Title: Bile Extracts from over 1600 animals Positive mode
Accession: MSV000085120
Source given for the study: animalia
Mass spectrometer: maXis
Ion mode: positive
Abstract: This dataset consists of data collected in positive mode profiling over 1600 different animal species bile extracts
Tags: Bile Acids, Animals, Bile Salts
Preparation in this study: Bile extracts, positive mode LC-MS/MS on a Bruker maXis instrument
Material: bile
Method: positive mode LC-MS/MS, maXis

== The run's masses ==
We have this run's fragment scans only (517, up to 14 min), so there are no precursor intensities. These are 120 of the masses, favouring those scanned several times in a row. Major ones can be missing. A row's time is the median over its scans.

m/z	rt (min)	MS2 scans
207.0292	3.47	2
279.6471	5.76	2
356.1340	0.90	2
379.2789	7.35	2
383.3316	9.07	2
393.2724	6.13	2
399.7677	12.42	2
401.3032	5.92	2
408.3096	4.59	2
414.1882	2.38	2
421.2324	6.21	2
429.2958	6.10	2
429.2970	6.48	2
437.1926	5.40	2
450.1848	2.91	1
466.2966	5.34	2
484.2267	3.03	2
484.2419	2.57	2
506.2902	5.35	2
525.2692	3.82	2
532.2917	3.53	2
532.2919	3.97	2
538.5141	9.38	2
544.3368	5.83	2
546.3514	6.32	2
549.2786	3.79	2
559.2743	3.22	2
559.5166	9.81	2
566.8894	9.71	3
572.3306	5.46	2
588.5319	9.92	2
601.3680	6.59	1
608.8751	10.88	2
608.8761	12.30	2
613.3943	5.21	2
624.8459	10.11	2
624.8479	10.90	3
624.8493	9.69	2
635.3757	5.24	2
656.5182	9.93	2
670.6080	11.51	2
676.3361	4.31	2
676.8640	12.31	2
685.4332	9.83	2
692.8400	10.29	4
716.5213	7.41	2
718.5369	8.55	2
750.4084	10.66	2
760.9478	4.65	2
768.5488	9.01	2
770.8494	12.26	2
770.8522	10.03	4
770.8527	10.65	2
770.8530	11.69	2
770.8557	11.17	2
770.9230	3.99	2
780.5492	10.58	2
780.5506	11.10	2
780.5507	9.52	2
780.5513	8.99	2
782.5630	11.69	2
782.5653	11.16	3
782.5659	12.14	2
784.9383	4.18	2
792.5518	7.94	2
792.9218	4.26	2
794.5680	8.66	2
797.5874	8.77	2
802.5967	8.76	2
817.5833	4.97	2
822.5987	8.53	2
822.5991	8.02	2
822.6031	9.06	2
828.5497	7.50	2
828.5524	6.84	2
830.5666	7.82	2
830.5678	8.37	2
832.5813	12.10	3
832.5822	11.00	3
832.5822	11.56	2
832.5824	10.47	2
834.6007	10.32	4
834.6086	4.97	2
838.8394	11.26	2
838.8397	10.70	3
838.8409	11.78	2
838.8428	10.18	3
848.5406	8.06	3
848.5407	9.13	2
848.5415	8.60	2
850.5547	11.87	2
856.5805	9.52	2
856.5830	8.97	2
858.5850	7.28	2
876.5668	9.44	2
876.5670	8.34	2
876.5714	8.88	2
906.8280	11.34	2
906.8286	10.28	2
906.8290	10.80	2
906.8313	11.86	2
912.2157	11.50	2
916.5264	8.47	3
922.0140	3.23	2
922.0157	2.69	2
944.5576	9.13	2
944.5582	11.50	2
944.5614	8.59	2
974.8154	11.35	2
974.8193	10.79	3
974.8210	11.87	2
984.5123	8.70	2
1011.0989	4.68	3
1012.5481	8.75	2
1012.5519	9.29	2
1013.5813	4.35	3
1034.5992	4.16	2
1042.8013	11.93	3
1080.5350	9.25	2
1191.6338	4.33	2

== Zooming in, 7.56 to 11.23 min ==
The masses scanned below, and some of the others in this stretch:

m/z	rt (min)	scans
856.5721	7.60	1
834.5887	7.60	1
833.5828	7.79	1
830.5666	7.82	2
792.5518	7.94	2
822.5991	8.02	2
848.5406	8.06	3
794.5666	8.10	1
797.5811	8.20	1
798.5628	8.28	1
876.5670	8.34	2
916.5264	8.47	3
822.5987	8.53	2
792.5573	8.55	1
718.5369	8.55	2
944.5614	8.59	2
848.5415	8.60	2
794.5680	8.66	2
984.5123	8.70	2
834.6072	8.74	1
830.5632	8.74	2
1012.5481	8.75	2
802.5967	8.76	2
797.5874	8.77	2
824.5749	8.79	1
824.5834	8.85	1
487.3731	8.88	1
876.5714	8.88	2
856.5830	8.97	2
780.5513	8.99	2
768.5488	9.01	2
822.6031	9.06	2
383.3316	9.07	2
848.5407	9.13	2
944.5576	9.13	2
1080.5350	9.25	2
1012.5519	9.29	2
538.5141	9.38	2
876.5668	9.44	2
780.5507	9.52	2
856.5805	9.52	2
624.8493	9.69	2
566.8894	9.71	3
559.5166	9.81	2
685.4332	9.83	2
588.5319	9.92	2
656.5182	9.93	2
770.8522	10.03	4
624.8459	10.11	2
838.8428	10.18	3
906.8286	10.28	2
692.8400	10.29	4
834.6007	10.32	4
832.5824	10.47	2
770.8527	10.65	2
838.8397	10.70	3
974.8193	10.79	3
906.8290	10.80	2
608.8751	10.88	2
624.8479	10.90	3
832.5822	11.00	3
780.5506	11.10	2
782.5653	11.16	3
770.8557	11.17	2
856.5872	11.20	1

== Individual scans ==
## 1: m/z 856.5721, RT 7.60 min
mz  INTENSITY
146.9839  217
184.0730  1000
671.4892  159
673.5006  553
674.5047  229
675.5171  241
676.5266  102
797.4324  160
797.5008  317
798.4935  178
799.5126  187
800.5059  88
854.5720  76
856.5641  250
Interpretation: Ion formula probably C44H84NNaO11P+. Confidence 0.59.
Annotated peaks: 146.9839 = C4H4O4P+; 797.5008 = C41H75NaO11P+ (loss of C3H9N); 798.4935 = C40H74NNaO11P+ (loss of C4H10); 799.5126 = C41H77NaO11P+ (loss of C3H7N); 800.5059 = C40H76NNaO11P+ (loss of C4H8); 856.5641 = precursor

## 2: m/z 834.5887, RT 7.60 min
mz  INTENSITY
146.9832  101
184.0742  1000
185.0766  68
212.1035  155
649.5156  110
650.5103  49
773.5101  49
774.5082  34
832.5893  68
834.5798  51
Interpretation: A weak lead: PC 40:7, C48H82NO8P, [M+H]+. The selected precursor is its M+2 isotope peak. Confidence 0.51.

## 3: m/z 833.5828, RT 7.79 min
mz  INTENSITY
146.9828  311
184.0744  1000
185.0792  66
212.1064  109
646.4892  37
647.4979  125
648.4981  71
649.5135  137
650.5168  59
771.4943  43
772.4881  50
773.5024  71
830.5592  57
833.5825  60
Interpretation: A weak lead: PC 40:7, C48H82NO8P, [M+H]+. The selected precursor is its M+1 isotope peak. Confidence 0.66.

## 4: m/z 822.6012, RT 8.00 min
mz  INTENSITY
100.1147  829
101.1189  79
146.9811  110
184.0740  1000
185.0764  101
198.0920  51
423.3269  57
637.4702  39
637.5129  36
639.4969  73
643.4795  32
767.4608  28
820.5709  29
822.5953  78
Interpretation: Ion formula probably C47H85NO8P+.

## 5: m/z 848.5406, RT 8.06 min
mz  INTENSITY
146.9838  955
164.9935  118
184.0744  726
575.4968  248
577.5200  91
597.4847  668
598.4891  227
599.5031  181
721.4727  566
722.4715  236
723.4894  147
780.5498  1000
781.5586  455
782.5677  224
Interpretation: Ion formula probably C45H80NNaO10P+. Another ion of the same compound would help confirm this. Confidence 0.70.
Annotated peaks: 146.9838 = C4H4O4P+; 164.9935 = C2H7NaO5P+; 781.5586 = C44H80NO8P+•

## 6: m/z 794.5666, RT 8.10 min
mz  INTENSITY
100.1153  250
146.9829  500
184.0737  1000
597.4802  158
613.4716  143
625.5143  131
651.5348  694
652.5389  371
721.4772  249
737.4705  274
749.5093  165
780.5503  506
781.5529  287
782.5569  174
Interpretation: Composition C45H81NO8P+; not identified further. Confidence 0.96. Class: Glycerophospholipids. This scan alone may not settle the call.
Annotated peaks: 721.4772 = C41H70O8P+ (loss of C4H11N); 749.5093 = C43H74O8P+ (loss of C2H7N); 780.5503 = C44H79NO8P+ (loss of CH2)

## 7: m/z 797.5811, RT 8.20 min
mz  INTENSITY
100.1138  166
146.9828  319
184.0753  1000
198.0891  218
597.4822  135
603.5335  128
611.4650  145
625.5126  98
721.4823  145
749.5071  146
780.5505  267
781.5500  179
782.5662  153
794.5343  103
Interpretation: Ion C44H82N2O8P+, likely [M+NH4]+ of C44H78NO8P; structure open. Confidence 0.84. Class: Glycerophospholipids.
Annotated peaks: 198.0891 = C6H17NO4P+; 780.5505 = C44H79NO8P+ (loss of NH3); 781.5500 = C43H78N2O8P+ (loss of CH4)

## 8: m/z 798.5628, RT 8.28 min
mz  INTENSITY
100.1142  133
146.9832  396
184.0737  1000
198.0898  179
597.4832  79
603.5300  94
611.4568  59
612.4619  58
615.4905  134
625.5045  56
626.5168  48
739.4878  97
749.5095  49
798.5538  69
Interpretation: Ion C44H81NO9P+, likely [M+H]+ of C44H80NO9P; structure open. Confidence 0.87. Class: Glycerophospholipids.
Annotated peaks: 198.0898 = C6H17NO4P+; 597.4832 = C32H70O7P+; 612.4619 = C31H67NO8P+ (loss of C13H14O); 615.4905 = C39H68O3P+ (loss of C5H13NO6); 739.4878 = C41H72O9P+ (loss of C3H9N); 749.5095 = C43H74O8P+

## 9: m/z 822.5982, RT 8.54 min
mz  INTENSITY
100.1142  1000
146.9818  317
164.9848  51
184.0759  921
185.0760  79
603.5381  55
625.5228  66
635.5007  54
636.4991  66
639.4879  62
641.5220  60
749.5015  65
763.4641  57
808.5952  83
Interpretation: Ion formula probably C47H85NO8P+. Some main peaks are unassigned, so the spectrum may be mixed.

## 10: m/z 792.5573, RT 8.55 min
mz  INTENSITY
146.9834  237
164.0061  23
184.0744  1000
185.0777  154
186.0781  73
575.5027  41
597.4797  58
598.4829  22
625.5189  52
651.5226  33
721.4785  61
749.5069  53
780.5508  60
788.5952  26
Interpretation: Ion formula probably C45H79NO8P+. Confidence 0.87. Class: Glycerophospholipids. This scan alone may not settle the call.
Annotated peaks: 146.9834 = C4H4O4P+; 575.5027 = C37H67O4+; 721.4785 = C41H70O8P+ (loss of C4H9N)

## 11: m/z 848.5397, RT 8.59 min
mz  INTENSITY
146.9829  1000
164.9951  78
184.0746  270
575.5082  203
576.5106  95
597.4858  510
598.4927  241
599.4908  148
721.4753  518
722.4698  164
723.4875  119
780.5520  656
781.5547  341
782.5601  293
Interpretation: Ion formula probably C45H80NNaO10P+. Another ion of the same compound would help confirm this. Confidence 0.85.
Annotated peaks: 146.9829 = C2H5NaO4P+

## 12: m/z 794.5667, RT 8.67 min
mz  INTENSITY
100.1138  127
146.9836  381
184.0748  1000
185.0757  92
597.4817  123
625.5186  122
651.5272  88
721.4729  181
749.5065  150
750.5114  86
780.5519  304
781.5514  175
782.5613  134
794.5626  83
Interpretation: Composition C45H81NO8P+; not identified further. Confidence 0.93. Class: Glycerophospholipids.
Annotated peaks: 146.9836 = C4H4O4P+; 750.5114 = C42H73NO8P+ (loss of C3H8); 780.5519 = C44H79NO8P+ (loss of CH2); 794.5626 = precursor

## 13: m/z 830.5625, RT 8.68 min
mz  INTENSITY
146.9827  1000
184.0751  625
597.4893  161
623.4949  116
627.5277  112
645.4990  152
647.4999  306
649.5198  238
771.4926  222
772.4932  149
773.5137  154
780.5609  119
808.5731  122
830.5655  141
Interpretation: A weak lead: PC O-38:6;O, C46H82NO8P, [M+Na]+. Confidence 0.56.
Annotated peaks: 146.9827 = C2H5NaO4P+; 771.4926 = C43H73NaO8P+ (loss of C3H9N); 772.4932 = C42H72NNaO8P+ (loss of C4H10); 773.5137 = C43H75NaO8P+ (loss of C3H7N); 780.5609 = C44H79NO8P+ (loss of C2H3Na)

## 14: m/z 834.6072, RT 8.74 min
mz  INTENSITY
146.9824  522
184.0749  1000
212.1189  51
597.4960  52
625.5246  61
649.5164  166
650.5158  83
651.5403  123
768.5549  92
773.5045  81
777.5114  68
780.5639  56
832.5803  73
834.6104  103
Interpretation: Ion formula probably C47H90KNO6P+. Another ion of the same compound would help confirm this. Confidence 0.74.
Annotated peaks: 780.5639 = C43H84KNO6P+ (loss of C4H6); 834.6104 = precursor

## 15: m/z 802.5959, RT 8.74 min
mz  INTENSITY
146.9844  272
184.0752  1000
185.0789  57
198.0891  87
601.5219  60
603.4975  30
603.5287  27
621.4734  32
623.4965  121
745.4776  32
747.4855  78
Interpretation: Ion C44H85NO9P+, likely [M+H]+ of C44H84NO9P; structure open. Confidence 0.85.
Annotated peaks: 146.9844 = C4H4O4P+; 198.0891 = C6H17NO4P+; 601.5219 = C39H69O4+

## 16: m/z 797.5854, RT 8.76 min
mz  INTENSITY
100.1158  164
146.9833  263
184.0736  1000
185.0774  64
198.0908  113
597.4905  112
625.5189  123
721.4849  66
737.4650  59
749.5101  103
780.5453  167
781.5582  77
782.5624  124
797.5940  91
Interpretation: Ion formula probably C45H83NO8P+.

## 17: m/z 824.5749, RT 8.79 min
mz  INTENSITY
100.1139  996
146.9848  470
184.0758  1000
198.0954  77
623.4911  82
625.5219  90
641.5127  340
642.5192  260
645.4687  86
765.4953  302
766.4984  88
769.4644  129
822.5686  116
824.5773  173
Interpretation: Appears at about the same time as scan 15, and the two masses fit one molecule, C44H84NO9P, as [M+H]+ there and [M+Na]+ here. From this scan alone: A weak lead: PC 38:5;O, C46H82NO9P, [M+H]+. This scan alone may not settle the call. Confidence 0.70.
Annotated peaks: 146.9848 = C4H4O4P+; 645.4687 = C39H66O5P+ (loss of C7H17NO4); 824.5773 = precursor

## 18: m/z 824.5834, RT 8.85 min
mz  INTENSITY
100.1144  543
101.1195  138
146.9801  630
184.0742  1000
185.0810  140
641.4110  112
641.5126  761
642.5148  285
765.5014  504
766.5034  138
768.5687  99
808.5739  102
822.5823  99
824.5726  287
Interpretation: A weak lead: PC 38:5;O, C46H82NO9P, [M+H]+. This scan alone may not settle the call. Confidence 0.68.
Annotated peaks: 146.9801 = C3HNO6+•; 185.0810 = C9H13O4+; 641.4110 = C34H60NO8P+•; 824.5726 = precursor

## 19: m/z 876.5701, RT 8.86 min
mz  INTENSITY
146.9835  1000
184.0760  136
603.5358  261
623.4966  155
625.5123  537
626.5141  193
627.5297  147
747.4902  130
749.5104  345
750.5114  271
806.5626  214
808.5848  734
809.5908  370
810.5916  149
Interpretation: Ion formula probably C47H84NNaO10P+. Another ion of the same compound would help confirm this. Confidence 0.81.
Annotated peaks: 146.9835 = C4H4O4P+; 806.5626 = C44H82NNaO8P+ (loss of C3H2O2); 809.5908 = C46H84NO8P+•

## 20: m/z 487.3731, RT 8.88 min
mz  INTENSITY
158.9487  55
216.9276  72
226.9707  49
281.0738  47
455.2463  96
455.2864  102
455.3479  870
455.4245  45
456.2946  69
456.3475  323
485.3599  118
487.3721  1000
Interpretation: Neutral losses: CH4O to 455.3479. Tentative formulas, best first: C26H51N2O6+ 0.12. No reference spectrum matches.

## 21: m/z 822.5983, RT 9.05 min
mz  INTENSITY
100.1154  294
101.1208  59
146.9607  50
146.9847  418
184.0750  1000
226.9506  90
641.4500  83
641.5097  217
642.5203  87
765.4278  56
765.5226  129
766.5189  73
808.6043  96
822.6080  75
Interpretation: Ion C47H85NO8P+, likely [M+H]+ of C47H84NO8P; structure open. Confidence 0.91. Class: Glycerophospholipids.
Annotated peaks: 146.9847 = C4H4O4P+; 822.6080 = precursor

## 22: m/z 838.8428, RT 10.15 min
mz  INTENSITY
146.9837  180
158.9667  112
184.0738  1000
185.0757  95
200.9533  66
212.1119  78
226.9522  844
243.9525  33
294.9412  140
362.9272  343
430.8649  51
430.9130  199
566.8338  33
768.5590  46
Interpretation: Reads as salt cluster ion. This scan alone may not settle the call. Confidence 0.83.

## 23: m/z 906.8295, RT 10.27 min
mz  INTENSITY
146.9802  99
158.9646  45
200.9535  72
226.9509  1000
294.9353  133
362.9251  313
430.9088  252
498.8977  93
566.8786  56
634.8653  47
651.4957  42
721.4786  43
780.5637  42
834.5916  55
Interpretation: Reads as salt cluster ion. This scan alone may not settle the call. Confidence 0.81.

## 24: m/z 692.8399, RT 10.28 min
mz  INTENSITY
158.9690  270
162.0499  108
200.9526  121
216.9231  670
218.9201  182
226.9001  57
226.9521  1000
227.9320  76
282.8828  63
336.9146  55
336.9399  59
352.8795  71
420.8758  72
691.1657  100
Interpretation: Reads as inorganic or metal-containing ion. Confidence 0.80.

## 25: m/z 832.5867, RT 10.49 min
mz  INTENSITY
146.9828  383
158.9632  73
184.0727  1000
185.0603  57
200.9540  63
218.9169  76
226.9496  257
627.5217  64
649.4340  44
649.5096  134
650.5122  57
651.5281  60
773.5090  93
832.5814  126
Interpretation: Ion C48H83NO8P+, likely [M+H]+ of C48H82NO8P; structure open. Confidence 0.92. Class: Glycerophospholipids.
Annotated peaks: 185.0603 = C12H9O2+; 773.5090 = C45H74O8P+ (loss of C3H9N); 832.5814 = precursor

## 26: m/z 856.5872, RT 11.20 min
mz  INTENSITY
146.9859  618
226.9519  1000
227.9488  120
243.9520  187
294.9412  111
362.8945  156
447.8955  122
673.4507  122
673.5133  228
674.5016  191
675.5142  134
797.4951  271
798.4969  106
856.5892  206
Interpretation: Ion formula probably C48H84NNaO8P+. Another ion of the same compound would help confirm this.

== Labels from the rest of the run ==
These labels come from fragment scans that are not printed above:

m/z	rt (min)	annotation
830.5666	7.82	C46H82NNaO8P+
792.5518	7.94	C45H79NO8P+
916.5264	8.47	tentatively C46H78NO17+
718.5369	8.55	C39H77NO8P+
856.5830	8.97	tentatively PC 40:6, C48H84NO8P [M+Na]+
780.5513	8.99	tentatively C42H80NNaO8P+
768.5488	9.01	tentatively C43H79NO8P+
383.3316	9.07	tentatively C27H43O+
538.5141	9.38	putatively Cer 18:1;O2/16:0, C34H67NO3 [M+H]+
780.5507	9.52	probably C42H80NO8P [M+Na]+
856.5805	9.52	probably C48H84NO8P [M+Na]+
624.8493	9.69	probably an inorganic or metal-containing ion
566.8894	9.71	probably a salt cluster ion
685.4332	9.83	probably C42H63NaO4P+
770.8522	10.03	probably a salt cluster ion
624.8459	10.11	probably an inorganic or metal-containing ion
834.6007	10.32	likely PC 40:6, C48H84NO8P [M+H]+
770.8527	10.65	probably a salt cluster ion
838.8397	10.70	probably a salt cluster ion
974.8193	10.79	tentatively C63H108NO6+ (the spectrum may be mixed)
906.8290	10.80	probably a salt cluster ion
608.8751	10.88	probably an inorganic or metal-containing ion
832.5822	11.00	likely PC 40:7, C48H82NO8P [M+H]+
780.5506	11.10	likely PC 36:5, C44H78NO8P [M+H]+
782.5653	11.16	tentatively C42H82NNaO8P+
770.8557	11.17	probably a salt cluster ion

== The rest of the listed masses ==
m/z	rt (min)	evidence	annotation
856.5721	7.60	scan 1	tentatively C44H84NNaO11P+
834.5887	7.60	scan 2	perhaps an isotope peak of C48H83NO8P+
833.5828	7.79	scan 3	perhaps an isotope peak of C48H83NO8P+
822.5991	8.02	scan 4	tentatively C47H85NO8P+
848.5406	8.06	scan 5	tentatively C45H80NNaO10P+
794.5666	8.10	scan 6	probably C45H81NO8P+
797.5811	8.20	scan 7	probably C44H78NO8P [M+NH4]+
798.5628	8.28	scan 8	probably C44H80NO9P [M+H]+
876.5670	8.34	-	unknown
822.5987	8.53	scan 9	tentatively C47H85NO8P+ (the spectrum may be mixed)
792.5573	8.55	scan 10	tentatively C45H79NO8P+
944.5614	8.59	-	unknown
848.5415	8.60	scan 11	tentatively C45H80NNaO10P+
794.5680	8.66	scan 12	C45H81NO8P+
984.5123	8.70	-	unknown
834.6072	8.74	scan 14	tentatively C47H90KNO6P+
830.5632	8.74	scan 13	tentatively PC O-38:6;O, C46H82NO8P [M+Na]+
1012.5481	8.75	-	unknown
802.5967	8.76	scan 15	probably C44H84NO9P [M+H]+
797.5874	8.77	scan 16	perhaps an isotope peak of C45H83NO8P+
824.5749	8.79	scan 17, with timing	tentatively PC 38:5;O, C46H82NO9P [M+H]+, though it may just be [M+Na]+ of the molecule that gives 802.5967 (C44H84NO9P)
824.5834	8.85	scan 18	tentatively PC 38:5;O, C46H82NO9P [M+H]+
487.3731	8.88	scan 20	unknown
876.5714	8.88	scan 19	tentatively C47H84NNaO10P+
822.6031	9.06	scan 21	probably C47H84NO8P [M+H]+
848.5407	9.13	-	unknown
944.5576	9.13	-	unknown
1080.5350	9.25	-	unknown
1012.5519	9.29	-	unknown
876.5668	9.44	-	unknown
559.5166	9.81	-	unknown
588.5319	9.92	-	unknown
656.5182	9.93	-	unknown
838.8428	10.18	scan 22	probably a salt cluster ion
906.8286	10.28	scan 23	probably a salt cluster ion
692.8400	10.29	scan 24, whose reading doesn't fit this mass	unknown
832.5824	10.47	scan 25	probably C48H82NO8P [M+H]+
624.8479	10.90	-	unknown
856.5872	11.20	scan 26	tentatively C48H84NNaO8P+